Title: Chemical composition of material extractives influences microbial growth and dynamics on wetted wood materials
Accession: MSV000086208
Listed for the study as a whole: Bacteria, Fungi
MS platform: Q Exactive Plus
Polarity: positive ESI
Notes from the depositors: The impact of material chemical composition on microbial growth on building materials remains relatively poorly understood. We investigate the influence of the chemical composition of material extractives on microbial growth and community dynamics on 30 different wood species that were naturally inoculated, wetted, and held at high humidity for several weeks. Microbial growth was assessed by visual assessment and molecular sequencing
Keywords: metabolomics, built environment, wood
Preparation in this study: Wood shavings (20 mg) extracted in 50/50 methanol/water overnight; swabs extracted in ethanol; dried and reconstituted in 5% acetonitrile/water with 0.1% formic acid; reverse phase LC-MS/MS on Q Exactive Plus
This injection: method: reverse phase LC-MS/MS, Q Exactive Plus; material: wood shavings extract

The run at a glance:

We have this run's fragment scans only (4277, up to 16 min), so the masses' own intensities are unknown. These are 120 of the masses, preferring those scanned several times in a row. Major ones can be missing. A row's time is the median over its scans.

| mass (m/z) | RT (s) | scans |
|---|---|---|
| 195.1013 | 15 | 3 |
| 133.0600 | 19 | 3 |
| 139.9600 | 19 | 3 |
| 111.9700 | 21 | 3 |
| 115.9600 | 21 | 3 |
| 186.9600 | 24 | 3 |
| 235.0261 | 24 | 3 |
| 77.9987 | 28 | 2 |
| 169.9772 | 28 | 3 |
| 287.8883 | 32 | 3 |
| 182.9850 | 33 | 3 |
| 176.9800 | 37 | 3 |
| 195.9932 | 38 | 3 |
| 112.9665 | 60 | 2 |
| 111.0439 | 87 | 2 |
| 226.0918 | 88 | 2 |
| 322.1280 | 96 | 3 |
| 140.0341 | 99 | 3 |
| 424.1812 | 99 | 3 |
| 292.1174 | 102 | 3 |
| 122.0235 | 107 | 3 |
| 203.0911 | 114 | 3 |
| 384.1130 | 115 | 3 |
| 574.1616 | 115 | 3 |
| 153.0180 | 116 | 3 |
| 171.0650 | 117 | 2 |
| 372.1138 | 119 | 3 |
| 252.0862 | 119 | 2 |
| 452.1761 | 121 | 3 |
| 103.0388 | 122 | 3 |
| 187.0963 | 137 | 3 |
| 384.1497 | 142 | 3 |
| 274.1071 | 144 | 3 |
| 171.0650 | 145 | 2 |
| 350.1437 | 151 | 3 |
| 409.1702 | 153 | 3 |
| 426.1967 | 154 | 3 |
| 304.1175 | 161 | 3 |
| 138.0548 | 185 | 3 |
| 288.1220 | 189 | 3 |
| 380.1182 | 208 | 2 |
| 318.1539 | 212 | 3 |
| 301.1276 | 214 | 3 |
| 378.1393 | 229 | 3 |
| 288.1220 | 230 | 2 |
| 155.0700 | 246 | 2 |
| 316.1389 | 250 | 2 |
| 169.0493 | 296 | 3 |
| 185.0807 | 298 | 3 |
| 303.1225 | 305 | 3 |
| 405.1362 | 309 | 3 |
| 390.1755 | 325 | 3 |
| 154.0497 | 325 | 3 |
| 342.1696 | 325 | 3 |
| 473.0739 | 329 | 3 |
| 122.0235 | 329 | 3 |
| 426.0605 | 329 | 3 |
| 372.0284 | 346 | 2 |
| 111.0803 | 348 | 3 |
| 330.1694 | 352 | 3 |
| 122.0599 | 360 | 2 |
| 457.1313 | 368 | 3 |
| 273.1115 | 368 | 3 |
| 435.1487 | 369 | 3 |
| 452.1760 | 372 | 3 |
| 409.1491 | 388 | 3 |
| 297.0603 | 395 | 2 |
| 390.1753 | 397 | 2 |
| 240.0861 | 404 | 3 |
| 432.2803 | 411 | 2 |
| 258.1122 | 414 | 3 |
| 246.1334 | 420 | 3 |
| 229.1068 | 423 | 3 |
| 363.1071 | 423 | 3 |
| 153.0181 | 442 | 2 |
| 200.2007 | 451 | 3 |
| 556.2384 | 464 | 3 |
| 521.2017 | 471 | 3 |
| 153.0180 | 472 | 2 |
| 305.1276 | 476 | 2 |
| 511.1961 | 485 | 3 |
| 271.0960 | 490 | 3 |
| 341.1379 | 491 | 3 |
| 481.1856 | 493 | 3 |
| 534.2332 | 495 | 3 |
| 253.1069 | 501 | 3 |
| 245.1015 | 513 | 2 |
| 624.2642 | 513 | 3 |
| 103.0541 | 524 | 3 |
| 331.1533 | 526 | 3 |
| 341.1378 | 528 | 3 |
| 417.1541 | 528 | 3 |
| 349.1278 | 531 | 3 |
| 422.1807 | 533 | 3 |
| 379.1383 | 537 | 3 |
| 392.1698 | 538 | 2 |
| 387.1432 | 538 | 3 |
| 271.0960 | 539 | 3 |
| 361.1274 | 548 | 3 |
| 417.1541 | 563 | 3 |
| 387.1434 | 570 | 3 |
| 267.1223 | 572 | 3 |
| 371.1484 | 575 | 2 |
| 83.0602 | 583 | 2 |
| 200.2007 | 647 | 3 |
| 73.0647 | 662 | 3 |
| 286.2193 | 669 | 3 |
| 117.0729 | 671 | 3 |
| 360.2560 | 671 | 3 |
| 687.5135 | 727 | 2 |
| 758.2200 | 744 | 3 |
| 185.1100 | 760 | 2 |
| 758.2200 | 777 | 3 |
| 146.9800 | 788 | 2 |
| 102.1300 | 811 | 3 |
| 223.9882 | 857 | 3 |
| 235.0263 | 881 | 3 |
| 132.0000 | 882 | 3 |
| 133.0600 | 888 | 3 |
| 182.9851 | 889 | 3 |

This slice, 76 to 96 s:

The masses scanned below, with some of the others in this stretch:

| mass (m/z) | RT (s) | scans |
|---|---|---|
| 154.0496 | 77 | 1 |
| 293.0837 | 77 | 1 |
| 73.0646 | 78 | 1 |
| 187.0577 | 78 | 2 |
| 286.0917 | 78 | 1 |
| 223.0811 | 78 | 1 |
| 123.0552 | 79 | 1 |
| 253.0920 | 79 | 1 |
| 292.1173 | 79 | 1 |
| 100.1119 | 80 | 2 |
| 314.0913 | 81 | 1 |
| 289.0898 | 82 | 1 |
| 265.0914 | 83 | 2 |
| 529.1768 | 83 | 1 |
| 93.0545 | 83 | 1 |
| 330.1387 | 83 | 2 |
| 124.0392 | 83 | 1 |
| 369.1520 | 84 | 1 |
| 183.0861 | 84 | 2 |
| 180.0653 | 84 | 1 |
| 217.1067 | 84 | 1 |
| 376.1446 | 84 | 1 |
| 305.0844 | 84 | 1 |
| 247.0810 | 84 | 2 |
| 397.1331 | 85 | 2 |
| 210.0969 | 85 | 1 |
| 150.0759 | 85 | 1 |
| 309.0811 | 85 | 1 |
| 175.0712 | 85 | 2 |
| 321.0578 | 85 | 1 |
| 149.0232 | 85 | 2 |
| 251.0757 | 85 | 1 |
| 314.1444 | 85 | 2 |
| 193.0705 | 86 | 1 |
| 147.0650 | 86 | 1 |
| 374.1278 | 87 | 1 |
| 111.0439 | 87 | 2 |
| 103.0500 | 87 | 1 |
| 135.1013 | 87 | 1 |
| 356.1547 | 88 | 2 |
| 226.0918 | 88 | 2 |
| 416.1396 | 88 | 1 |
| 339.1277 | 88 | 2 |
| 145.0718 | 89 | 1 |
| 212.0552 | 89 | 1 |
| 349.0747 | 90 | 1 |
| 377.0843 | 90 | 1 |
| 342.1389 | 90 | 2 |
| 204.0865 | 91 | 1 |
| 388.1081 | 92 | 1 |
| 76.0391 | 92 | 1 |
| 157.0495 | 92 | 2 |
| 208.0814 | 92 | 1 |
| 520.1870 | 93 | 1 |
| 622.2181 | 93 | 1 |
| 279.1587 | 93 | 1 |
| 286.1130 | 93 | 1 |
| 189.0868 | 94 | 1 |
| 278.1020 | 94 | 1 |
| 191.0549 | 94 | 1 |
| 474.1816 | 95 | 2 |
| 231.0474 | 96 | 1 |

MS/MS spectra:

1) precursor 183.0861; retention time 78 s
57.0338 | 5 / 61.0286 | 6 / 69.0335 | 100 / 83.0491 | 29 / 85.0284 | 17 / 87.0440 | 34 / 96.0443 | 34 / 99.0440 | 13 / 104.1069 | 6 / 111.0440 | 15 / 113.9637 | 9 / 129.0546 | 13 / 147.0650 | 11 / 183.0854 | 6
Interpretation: [M+H]+ of C6H14O6; probably Mannitol, OCC(O)C(O)C(O)C(O)CO or a near isomer. Likely class: Organooxygen compounds.
Peak assignments: 57.0338 = C3H5O+; 61.0286 = C2H5O2+; 69.0335 = C4H5O+; 83.0491 = C5H7O+; 85.0284 = C4H5O2+; 87.0440 = C4H7O2+; 99.0440 = C5H7O2+; 111.0440 = C6H7O2+; 129.0546 = C6H9O3+ (loss of 3 H2O); 147.0650 = C6H11O4+ (loss of 2 H2O); 183.0854 = precursor

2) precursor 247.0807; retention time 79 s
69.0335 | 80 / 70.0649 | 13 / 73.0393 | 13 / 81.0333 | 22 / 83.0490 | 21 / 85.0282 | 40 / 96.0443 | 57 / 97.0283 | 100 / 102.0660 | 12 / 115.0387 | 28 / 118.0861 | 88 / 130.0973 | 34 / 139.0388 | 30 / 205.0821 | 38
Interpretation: Precursor loses C5H8O4 to 115.0387, C6H10O5 to 85.0282. By mass alone: 139.0388 C7H7O3+, 115.0387 C5H7O3+, 102.0660 C3H8N3O+, 97.0283 C5H5O2+, 96.0443 C5H6NO+, 85.0282 C4H5O2+, 83.0490 C5H7O+, 81.0333 C5H5O+, 73.0393 C2H5N2O+, 70.0649 C4H8N+, 69.0335 C4H5O+.

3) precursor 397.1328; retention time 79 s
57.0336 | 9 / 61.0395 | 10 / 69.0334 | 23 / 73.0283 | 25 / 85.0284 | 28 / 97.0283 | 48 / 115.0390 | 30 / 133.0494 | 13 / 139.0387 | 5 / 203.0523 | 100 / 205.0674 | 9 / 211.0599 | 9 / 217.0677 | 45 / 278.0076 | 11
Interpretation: Precursor loses C12H20O10 to 73.0283. By mass alone: 133.0494 C5H9O4+, 115.0390 C5H7O3+, 97.0283 C5H5O2+, 85.0284 C4H5O2+, 73.0283 C3H5O2+, 69.0334 C4H5O+, 57.0336 C3H5O+.

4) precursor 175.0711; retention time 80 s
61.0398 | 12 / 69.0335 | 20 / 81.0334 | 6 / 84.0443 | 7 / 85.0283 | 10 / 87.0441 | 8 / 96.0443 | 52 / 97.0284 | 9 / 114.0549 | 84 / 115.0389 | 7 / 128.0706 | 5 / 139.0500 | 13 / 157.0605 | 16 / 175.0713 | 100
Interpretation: The ion is C6H11N2O4+.
Peak assignments: 69.0335 = C4H5O+; 81.0334 = C5H5O+ (loss of CH6N2O3); 84.0443 = C4H6NO+ (loss of C2H5NO3); 85.0283 = C4H5O2+ (loss of C2H6N2O2); 87.0441 = C4H7O2+ (loss of C2H4N2O2); 96.0443 = C5H6NO+ (loss of CH5NO3); 97.0284 = C5H5O2+ (loss of CH6N2O2); 114.0549 = C5H8NO2+ (loss of CH3NO2); 115.0389 = C5H7O3+ (loss of CH4N2O); 139.0500 = C6H7N2O2+ (loss of 2 H2O); 157.0605 = C6H9N2O3+ (loss of H2O); 175.0713 = precursor

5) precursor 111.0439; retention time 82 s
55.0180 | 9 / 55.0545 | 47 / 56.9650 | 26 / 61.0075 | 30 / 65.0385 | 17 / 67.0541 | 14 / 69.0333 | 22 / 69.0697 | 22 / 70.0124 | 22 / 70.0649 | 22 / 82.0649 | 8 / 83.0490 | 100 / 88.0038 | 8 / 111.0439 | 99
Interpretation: Precursor loses CO to 83.0490, C2H2O to 69.0333, CO2 to 67.0541, CH2O2 to 65.0385. By mass alone: 83.0490 C5H7O+, 69.0333 C4H5O+, 67.0541 C5H7+, 65.0385 C5H5+, 55.0545 C4H7+, 55.0180 C3H3O+.

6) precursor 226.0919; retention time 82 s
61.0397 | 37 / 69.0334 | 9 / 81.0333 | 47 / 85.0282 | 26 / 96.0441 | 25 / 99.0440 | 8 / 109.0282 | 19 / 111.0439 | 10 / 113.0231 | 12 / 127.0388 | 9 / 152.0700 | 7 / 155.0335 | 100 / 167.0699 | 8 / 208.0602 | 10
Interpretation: Tentative composition C7H16NO7+.
Peak assignments: 69.0334 = C4H5O+; 81.0333 = C5H5O+; 85.0282 = C4H5O2+; 99.0440 = C5H7O2+; 109.0282 = C6H5O2+; 111.0439 = C6H7O2+; 113.0231 = C5H5O3+; 127.0388 = C6H7O3+; 155.0335 = C7H7O4+

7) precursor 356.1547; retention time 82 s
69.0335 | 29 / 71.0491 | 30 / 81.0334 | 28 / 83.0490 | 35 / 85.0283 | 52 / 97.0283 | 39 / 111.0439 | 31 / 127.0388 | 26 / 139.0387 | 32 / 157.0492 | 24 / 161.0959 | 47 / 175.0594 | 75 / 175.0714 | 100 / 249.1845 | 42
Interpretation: C13H26NO10+; most likely C13H22O10 as [M+NH4]+. No structure assigned.
Peak assignments: 69.0335 = C4H5O+; 71.0491 = C4H7O+; 81.0334 = C5H5O+; 83.0490 = C5H7O+; 85.0283 = C4H5O2+; 97.0283 = C5H5O2+; 111.0439 = C6H7O2+; 127.0388 = C6H7O3+; 139.0387 = C7H7O3+; 157.0492 = C7H9O4+; 161.0959 = C11H13O+; 175.0594 = C7H11O5+

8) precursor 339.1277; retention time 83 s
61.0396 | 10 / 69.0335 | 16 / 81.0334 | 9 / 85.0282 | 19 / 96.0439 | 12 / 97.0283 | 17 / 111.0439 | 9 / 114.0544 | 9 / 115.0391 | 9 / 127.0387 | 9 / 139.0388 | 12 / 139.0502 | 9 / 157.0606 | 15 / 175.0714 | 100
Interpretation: Elutes with scan 7, and the two masses fit one molecule, C13H22O10, as [M+NH4]+ there and [M+H]+ here. The ion is then C13H23O10+.

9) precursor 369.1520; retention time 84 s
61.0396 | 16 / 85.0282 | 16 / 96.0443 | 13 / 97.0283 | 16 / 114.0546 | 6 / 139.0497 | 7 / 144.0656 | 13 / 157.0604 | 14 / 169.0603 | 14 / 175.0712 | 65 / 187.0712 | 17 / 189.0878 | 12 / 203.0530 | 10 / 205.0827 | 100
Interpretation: Tentative formulas, best first: C14H21N6O6+, score 0.15. Precursor loses C6H12O6 to 189.0878. By mass alone: 169.0603 C7H9N2O3+, 157.0604 C6H9N2O3+, 144.0656 C6H10NO3+, 139.0497 C6H7N2O2+, 114.0546 C5H8NO2+, 97.0283 C5H5O2+, 96.0443 C5H6NO+, 85.0282 C4H5O2+.

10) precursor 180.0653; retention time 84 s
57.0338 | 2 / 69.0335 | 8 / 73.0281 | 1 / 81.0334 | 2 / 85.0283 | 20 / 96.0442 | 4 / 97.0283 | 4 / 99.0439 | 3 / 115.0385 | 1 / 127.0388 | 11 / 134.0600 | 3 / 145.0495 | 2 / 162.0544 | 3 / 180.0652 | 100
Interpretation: Level 4: C9H9NO3 | [M+H]+.
Peak assignments: 57.0338 = C3H5O+; 69.0335 = C4H5O+; 73.0281 = C3H5O2+; 81.0334 = C5H5O+ (loss of C4H5NO2); 85.0283 = C4H5O2+ (loss of C5H5NO); 96.0442 = C5H6NO+ (loss of C4H4O2); 97.0283 = C5H5O2+ (loss of C4H5NO); 99.0439 = C5H7O2+ (loss of C4H3NO); 115.0385 = C5H7O3+ (loss of C4H3N); 127.0388 = C6H7O3+ (loss of C3H3N); 134.0600 = C8H8NO+ (loss of CH2O2); 162.0544 = C9H8NO2+ (loss of H2O); 180.0652 = precursor

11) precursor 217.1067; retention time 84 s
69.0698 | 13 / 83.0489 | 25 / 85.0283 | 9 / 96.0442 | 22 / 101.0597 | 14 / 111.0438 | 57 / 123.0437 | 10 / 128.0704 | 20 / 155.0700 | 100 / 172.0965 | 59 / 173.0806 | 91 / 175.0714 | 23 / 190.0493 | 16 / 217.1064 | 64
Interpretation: Tentative composition C10H17O5+.
Peak assignments: 69.0698 = C5H9+; 83.0489 = C5H7O+; 85.0283 = C4H5O2+; 101.0597 = C5H9O2+; 111.0438 = C6H7O2+; 123.0437 = C7H7O2+; 155.0700 = C8H11O3+ (loss of C2H6O2); 173.0806 = C8H13O4+ (loss of C2H4O); 217.1064 = precursor

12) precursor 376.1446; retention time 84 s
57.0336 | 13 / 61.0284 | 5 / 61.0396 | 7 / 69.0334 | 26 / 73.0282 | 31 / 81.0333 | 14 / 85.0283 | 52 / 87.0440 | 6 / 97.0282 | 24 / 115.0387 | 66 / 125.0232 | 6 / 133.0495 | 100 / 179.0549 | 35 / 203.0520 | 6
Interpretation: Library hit: Lactobionic acid; C12H22O12; [M+NH4]+; O=C(O)C(O)C(O)C(OC1OC(CO)C(O)C(O)C1O)C(O)CO. Regioisomers cannot be ruled out by MS2. (Lipids and lipid-like molecules > Fatty Acyls).
Peak assignments: 57.0336 = C3H5O+; 61.0284 = C2H5O2+; 69.0334 = C4H5O+; 73.0282 = C3H5O2+; 81.0333 = C5H5O+; 85.0283 = C4H5O2+; 87.0440 = C4H7O2+; 97.0282 = C5H5O2+; 115.0387 = C5H7O3+; 125.0232 = C6H5O3+; 133.0495 = C5H9O4+; 179.0549 = C6H11O6+

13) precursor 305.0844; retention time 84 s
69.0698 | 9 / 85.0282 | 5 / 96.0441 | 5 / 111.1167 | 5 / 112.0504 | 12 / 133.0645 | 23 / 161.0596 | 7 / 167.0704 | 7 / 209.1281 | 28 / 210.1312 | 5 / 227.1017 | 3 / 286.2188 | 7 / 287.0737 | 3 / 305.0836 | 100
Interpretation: By mass alone: 167.0704 C9H11O3+, 112.0504 C4H6N3O+, 96.0441 C5H6NO+, 85.0282 C4H5O2+, 69.0698 C5H9+.

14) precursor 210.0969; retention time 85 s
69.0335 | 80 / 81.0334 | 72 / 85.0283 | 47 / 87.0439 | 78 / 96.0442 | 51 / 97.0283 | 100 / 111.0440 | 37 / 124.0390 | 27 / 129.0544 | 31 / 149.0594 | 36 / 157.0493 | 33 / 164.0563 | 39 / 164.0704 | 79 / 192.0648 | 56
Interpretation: Tentative composition C7H16NO6+.
Peak assignments: 69.0335 = C4H5O+; 81.0334 = C5H5O+; 85.0283 = C4H5O2+; 87.0439 = C4H7O2+; 97.0283 = C5H5O2+; 111.0440 = C6H7O2+; 129.0544 = C6H9O3+; 157.0493 = C7H9O4+ (loss of 2 H2O + NH3)

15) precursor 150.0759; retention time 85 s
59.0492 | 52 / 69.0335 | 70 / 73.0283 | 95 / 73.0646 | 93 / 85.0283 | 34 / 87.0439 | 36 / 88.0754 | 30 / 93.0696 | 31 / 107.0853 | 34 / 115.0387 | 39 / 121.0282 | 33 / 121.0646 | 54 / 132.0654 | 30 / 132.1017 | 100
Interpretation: The ion is C5H12NO4+.
Peak assignments: 59.0492 = C3H7O+ (loss of C2H5NO3); 69.0335 = C4H5O+; 73.0283 = C3H5O2+ (loss of C2H7NO2); 73.0646 = C4H9O+ (loss of CH3NO3); 85.0283 = C4H5O2+; 87.0439 = C4H7O2+ (loss of CH5NO2); 115.0387 = C5H7O3+ (loss of H2O + NH3)

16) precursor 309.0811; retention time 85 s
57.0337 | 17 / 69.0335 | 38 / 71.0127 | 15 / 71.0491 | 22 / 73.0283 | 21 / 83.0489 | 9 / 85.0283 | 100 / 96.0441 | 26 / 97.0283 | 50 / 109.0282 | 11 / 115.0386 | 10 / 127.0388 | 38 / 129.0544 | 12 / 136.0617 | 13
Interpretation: Tentative composition C11H17O10+.
Peak assignments: 57.0337 = C3H5O+; 69.0335 = C4H5O+; 71.0127 = C3H3O2+; 71.0491 = C4H7O+; 73.0283 = C3H5O2+; 83.0489 = C5H7O+; 85.0283 = C4H5O2+; 97.0283 = C5H5O2+; 109.0282 = C6H5O2+; 115.0386 = C5H7O3+; 127.0388 = C6H7O3+; 129.0544 = C6H9O3+

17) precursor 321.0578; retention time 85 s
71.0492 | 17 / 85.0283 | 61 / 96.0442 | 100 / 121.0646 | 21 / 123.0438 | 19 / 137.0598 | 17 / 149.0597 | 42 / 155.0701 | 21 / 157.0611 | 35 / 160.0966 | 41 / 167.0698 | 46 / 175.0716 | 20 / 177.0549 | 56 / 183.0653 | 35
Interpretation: Tentative composition C13H14NaO8+. This ion alone may not settle the call.
Peak assignments: 71.0492 = C4H7O+; 85.0283 = C4H5O2+; 121.0646 = C8H9O+; 123.0438 = C7H7O2+; 137.0598 = C8H9O2+; 149.0597 = C9H9O2+; 155.0701 = C8H11O3+; 167.0698 = C9H11O3+; 177.0549 = C10H9O3+; 183.0653 = C9H11O4+

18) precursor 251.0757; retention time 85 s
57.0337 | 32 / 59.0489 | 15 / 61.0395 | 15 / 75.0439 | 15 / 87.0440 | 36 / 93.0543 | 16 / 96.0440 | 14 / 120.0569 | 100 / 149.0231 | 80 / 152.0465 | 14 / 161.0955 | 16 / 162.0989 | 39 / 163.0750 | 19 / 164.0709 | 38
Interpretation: C9H15O8+; most likely C9H14O8 as [M+H]+. No structure assigned. A better scan would help confirm this.
Peak assignments: 57.0337 = C3H5O+; 59.0489 = C3H7O+; 75.0439 = C3H7O2+; 87.0440 = C4H7O2+; 93.0543 = C3H9O3+; 120.0569 = C8H8O+•; 149.0231 = C8H5O3+; 152.0465 = C8H8O3+•
Candidates for C9H14O8 [M+H]+, with the chance of each: O=C1OC(C(O)CO)C(OCC(O)CO)=C1O 12%; O=C1OC(C(O)CO)C(O)=C1OCC(O)CO 12%; other 76%

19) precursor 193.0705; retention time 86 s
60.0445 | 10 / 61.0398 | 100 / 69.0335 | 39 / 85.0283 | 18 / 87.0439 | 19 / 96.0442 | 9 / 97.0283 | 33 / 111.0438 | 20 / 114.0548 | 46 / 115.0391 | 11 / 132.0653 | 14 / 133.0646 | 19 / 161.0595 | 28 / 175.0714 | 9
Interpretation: C7H13O6+; most likely C7H12O6 as [M+H]+. No structure assigned.

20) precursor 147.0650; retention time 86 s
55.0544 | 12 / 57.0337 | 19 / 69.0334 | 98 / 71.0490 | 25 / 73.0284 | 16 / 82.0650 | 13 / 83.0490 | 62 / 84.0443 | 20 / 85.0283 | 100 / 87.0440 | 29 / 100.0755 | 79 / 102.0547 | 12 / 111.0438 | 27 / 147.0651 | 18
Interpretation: Appears at about the same time as scan 1, and the two masses fit one molecule, C6H14O6, as [M+H]+ there and [M+H-2H2O]+ here. The ion is then C6H11O4+.
Peak assignments: 55.0544 = C4H7+ (loss of C2H4O4); 57.0337 = C3H5O+ (loss of C3H6O3); 69.0334 = C4H5O+ (loss of C2H6O3); 71.0490 = C4H7O+ (loss of C2H4O3); 73.0284 = C3H5O2+ (loss of C3H6O2); 83.0490 = C5H7O+ (loss of CH2O2 + H2O); 85.0283 = C4H5O2+ (loss of C2H6O2); 87.0440 = C4H7O2+ (loss of C2H4O2); 111.0438 = C6H7O2+ (loss of 2 H2O); 147.0651 = precursor

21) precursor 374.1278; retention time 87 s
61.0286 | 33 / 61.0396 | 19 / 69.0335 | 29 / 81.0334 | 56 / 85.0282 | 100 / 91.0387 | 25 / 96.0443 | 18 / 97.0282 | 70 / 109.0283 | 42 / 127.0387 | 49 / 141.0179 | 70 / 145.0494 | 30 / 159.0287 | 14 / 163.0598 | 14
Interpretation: C12H24NO12+; most likely C12H20O12 as [M+NH4]+. No structure assigned.
Peak assignments: 61.0286 = C2H5O2+; 69.0335 = C4H5O+; 81.0334 = C5H5O+; 85.0282 = C4H5O2+; 91.0387 = C3H7O3+; 97.0282 = C5H5O2+; 109.0283 = C6H5O2+; 127.0387 = C6H7O3+; 141.0179 = C6H5O4+; 145.0494 = C6H9O4+; 159.0287 = C6H7O5+; 163.0598 = C6H11O5+
Candidates for C12H20O12 [M+NH4]+, with the chance of each: Glca-gal, O=C(O)C1OC(OC2C(O)C(O)OC(CO)C2O)C(O)C(O)C1O 7%; 4-O-Glucopyranuronosyl-galactose, O=C(O)C1OC(OC2C(CO)OC(O)C(O)C2O)C(O)C(O)C1O 4%; other 89%

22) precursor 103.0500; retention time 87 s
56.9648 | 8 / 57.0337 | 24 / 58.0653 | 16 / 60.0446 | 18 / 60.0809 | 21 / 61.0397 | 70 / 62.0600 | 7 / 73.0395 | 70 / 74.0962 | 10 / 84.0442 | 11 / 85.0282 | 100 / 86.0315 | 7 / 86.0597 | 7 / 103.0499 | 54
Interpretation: C3H7N2O2+; most likely C3H6N2O2 as [M+H]+. No structure assigned.

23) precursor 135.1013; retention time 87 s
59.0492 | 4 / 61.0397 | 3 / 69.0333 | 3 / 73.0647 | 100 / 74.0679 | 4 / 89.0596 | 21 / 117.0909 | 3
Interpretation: [M+H]+ of C6H14O3, probably 2-(2-Ethoxyethoxy)ethanol, CCOCCOCCO. Likely class: Organooxygen compounds.
Peak assignments: 59.0492 = C3H7O+ (loss of C3H8O2); 73.0647 = C4H9O+ (loss of C2H6O2); 89.0596 = C4H9O2+ (loss of C2H6O)
Candidates for C6H14O3 [M+H]+, with the chance of each: 2-(2-Ethoxyethoxy)ethanol, CCOCCOCCO 80%; other 20%

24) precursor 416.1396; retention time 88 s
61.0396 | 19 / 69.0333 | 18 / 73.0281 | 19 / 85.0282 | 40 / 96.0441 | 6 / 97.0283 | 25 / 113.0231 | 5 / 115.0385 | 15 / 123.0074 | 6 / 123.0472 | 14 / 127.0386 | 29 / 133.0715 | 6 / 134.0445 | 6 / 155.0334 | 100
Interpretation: C14H26NO13+; most likely C14H22O13 as [M+NH4]+. No structure assigned.
Peak assignments: 69.0333 = C4H5O+; 73.0281 = C3H5O2+; 85.0282 = C4H5O2+; 97.0283 = C5H5O2+; 113.0231 = C5H5O3+; 115.0385 = C5H7O3+; 127.0386 = C6H7O3+; 155.0334 = C7H7O4+
Candidates for C14H22O13 [M+NH4]+, with the chance of each: O=C(O)CC1OC(OC2C(CC(=O)O)OC(O)C(O)C2O)C(O)C(O)C1O 4%; O=C(O)CC1OC(OC2OC(CC(=O)O)C(O)C(O)C2O)C(O)C(O)C1O 4%; COC(=O)C1OC(OC2OC(C(=O)OC)C(O)C(O)C2O)C(O)C(O)C1O 3%; other 89%

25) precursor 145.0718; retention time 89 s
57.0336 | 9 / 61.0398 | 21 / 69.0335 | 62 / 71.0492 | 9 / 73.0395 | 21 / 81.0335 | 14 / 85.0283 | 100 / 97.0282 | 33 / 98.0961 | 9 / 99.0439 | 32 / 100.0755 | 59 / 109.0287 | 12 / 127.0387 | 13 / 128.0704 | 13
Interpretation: Tentative composition C4H9N4O2+.

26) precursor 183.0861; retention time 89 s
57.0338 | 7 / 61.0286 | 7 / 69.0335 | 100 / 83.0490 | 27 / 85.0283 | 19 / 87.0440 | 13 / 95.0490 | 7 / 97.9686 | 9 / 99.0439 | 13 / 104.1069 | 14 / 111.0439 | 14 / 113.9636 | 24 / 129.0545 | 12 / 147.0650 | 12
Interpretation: [M+H]+ of C6H14O6; probably Mannitol, OCC(O)C(O)C(O)C(O)CO or a near isomer. Likely class: Organooxygen compounds.
Peak assignments: 57.0338 = C3H5O+; 61.0286 = C2H5O2+; 69.0335 = C4H5O+; 83.0490 = C5H7O+; 85.0283 = C4H5O2+; 87.0440 = C4H7O2+; 99.0439 = C5H7O2+; 111.0439 = C6H7O2+; 129.0545 = C6H9O3+ (loss of 3 H2O); 147.0650 = C6H11O4+ (loss of 2 H2O)

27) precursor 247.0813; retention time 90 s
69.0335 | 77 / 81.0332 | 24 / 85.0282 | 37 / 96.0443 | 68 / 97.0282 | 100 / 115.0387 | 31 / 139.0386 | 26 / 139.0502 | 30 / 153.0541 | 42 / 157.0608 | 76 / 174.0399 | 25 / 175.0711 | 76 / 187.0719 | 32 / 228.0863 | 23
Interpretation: Tentative composition C10H15O7+. Much of the strong signal is not assigned to this ion.

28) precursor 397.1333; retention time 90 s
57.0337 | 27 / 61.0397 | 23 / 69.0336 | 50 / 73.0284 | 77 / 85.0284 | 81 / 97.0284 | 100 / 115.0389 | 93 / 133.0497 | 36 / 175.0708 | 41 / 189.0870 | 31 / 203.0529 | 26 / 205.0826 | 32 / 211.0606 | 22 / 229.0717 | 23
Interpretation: Precursor loses C12H20O10 to 73.0284. By mass alone: 133.0497 C5H9O4+, 115.0389 C5H7O3+, 97.0284 C5H5O2+, 85.0284 C4H5O2+, 73.0284 C3H5O2+, 69.0336 C4H5O+, 57.0337 C3H5O+.

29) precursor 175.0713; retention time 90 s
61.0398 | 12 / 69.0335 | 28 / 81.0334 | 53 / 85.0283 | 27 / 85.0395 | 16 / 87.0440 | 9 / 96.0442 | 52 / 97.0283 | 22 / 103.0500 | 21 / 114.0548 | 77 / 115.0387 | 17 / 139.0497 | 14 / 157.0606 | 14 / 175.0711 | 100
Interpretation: The ion is C6H11N2O4+.
Peak assignments: 69.0335 = C4H5O+; 81.0334 = C5H5O+ (loss of CH6N2O3); 85.0283 = C4H5O2+ (loss of C2H6N2O2); 85.0395 = C3H5N2O+ (loss of C3H6O3); 87.0440 = C4H7O2+ (loss of C2H4N2O2); 96.0442 = C5H6NO+ (loss of CH5NO3); 97.0283 = C5H5O2+ (loss of CH6N2O2); 103.0500 = C3H7N2O2+ (loss of C3H4O2); 114.0548 = C5H8NO2+ (loss of CH3NO2); 115.0387 = C5H7O3+ (loss of CH4N2O); 139.0497 = C6H7N2O2+ (loss of 2 H2O); 157.0606 = C6H9N2O3+ (loss of H2O); 175.0711 = precursor

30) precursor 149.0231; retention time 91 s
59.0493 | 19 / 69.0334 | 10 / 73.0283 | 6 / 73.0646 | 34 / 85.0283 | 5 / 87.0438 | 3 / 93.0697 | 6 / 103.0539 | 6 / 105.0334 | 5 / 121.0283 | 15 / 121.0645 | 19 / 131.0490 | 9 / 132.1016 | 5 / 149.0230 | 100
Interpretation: Tentative composition C8H5O3+. A better scan would help confirm this.

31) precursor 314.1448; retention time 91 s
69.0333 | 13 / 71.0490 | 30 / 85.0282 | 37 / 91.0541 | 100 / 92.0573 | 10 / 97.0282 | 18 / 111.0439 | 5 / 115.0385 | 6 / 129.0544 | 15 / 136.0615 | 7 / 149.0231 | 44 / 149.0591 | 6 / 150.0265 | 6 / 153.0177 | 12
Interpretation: Tentative composition C11H24NO9+. This ion alone may not settle the call.
Peak assignments: 69.0333 = C4H5O+; 71.0490 = C4H7O+; 85.0282 = C4H5O2+; 91.0541 = C7H7+; 97.0282 = C5H5O2+; 111.0439 = C6H7O2+; 115.0385 = C5H7O3+; 129.0544 = C6H9O3+; 149.0231 = C8H5O3+; 149.0591 = C9H9O2+; 153.0177 = C7H5O4+

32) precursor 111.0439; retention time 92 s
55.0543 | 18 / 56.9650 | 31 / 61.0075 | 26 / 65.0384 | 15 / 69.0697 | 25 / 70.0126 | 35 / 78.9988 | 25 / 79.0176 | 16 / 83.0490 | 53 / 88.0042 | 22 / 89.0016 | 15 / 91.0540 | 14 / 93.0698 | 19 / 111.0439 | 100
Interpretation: The ion is C6H7O2+. May be an in-source fragment.

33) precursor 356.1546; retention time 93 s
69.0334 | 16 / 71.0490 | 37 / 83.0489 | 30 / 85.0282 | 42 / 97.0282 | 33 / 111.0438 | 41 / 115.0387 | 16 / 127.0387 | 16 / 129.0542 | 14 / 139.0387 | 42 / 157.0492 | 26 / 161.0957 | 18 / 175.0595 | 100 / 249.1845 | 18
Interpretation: C13H26NO10+; most likely C13H22O10 as [M+NH4]+. No structure assigned.
Peak assignments: 69.0334 = C4H5O+; 71.0490 = C4H7O+; 83.0489 = C5H7O+; 85.0282 = C4H5O2+; 97.0282 = C5H5O2+; 111.0438 = C6H7O2+; 115.0387 = C5H7O3+; 127.0387 = C6H7O3+; 129.0542 = C6H9O3+; 139.0387 = C7H7O3+; 157.0492 = C7H9O4+; 161.0957 = C11H13O+; 175.0595 = C7H11O5+

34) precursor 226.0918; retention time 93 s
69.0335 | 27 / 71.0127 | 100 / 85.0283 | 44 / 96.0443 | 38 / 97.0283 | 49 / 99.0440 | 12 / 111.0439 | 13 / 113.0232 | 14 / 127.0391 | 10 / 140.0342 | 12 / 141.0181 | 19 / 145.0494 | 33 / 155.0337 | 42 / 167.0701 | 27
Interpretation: The ion is C7H16NO7+.
Peak assignments: 69.0335 = C4H5O+; 71.0127 = C3H3O2+; 85.0283 = C4H5O2+; 97.0283 = C5H5O2+; 99.0440 = C5H7O2+; 111.0439 = C6H7O2+; 113.0232 = C5H5O3+; 127.0391 = C6H7O3+; 141.0181 = C6H5O4+; 145.0494 = C6H9O4+; 155.0337 = C7H7O4+

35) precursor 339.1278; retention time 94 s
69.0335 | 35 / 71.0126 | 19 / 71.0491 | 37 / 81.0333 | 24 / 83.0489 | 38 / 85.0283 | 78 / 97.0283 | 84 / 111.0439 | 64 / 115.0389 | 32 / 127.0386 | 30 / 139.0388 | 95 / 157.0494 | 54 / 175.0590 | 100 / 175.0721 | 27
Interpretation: Comes out with scan 7, and the two masses fit one molecule, C13H22O10, as [M+NH4]+ there and [M+H]+ here. The ion is then C13H23O10+.
Peak assignments: 69.0335 = C4H5O+; 71.0126 = C3H3O2+; 71.0491 = C4H7O+; 81.0333 = C5H5O+; 83.0489 = C5H7O+; 85.0283 = C4H5O2+; 97.0283 = C5H5O2+; 111.0439 = C6H7O2+; 115.0389 = C5H7O3+; 127.0386 = C6H7O3+; 139.0388 = C7H7O3+; 157.0494 = C7H9O4+; 175.0590 = C7H11O5+

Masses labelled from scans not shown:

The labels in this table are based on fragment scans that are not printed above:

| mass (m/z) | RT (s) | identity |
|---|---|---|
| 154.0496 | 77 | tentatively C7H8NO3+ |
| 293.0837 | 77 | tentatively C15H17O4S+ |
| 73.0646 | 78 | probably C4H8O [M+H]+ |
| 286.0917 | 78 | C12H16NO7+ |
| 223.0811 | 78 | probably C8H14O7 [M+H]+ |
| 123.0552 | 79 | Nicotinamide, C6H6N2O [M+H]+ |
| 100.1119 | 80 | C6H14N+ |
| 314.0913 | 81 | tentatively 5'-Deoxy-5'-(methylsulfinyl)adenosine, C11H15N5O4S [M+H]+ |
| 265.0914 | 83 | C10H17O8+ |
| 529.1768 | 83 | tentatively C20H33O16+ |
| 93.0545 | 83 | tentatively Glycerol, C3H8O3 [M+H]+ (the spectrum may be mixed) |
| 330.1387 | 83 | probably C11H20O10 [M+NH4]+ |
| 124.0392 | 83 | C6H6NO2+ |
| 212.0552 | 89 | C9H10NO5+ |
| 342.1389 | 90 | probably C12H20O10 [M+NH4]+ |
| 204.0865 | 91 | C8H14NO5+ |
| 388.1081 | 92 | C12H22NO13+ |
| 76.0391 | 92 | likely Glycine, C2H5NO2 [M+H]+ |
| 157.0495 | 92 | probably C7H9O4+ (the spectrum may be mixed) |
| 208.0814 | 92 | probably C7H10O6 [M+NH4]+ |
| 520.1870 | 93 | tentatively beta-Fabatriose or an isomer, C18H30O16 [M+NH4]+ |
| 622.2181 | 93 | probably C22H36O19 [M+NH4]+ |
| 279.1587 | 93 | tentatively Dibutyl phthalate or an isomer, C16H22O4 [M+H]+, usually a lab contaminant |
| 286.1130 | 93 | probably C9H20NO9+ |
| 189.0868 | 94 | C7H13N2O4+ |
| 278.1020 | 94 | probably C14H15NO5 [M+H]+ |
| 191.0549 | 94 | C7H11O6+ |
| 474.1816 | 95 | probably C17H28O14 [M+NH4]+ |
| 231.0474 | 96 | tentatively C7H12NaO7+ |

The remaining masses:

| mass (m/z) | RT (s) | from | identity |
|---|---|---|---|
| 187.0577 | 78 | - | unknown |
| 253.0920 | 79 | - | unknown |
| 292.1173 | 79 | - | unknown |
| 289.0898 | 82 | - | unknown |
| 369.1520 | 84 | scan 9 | unknown |
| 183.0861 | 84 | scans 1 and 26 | likely Mannitol or an isomer, C6H14O6 [M+H]+ |
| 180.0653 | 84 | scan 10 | probably C9H9NO3 [M+H]+ |
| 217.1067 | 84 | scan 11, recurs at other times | tentatively C10H17O5+ (perhaps background, or a peak's tail) |
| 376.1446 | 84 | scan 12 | putatively Lactobionic acid or an isomer, C12H22O12 [M+NH4]+ |
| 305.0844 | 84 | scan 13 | unknown |
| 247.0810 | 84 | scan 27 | tentatively C10H15O7+ (the spectrum may be mixed) |
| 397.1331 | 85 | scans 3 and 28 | unknown |
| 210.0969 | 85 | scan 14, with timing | probably [M+NH4]+ of the molecule that gives 193.0705 (C7H12O6) |
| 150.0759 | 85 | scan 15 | C5H12NO4+ |
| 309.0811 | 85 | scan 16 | tentatively C11H17O10+ |
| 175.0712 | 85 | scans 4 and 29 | C6H11N2O4+ |
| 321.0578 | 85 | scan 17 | tentatively C13H14NaO8+ |
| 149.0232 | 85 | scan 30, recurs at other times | tentatively C8H5O3+ (perhaps background, or a peak's tail) |
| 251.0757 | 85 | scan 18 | probably C9H14O8 [M+H]+ |
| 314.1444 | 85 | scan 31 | tentatively C11H24NO9+ |
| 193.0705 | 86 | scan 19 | probably C7H12O6 [M+H]+ |
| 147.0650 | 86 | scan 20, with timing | probably [M+H-2H2O]+ of the molecule that gives 183.0861 (likely Mannitol or an isomer) |
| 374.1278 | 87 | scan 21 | probably C12H20O12 [M+NH4]+ |
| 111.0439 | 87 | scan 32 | probably C6H7O2+ |
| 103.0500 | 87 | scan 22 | probably C3H6N2O2 [M+H]+ |
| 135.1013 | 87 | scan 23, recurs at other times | likely 2-(2-Ethoxyethoxy)ethanol, C6H14O3 [M+H]+, usually a lab contaminant (perhaps background, or a peak's tail) |
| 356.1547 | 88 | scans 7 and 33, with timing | probably [M+NH4]+ of the molecule that gives 339.1277 (C13H22O10) |
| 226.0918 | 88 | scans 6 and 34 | tentatively C7H16NO7+ |
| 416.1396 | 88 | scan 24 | probably C14H22O13 [M+NH4]+ |
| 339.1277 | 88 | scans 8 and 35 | probably C13H22O10 [M+H]+ |
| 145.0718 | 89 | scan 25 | tentatively C4H9N4O2+ |
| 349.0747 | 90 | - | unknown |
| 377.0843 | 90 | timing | probably [M+K]+ of the molecule that gives 339.1277 (C13H22O10) |

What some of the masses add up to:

- At 84 s, 2 masses probably come from one molecule, likely Mannitol or an isomer (C6H14O6): 183.0861 [M+H]+ and 147.0650 [M+H-2H2O]+.
- At 86 s, 2 masses probably come from one molecule, C7H12O6: 193.0705 [M+H]+ and 210.0969 [M+NH4]+.
- At 88 s, 3 masses probably come from one molecule, C13H22O10: 339.1277 [M+H]+, 356.1547 [M+NH4]+ and 377.0843 [M+K]+.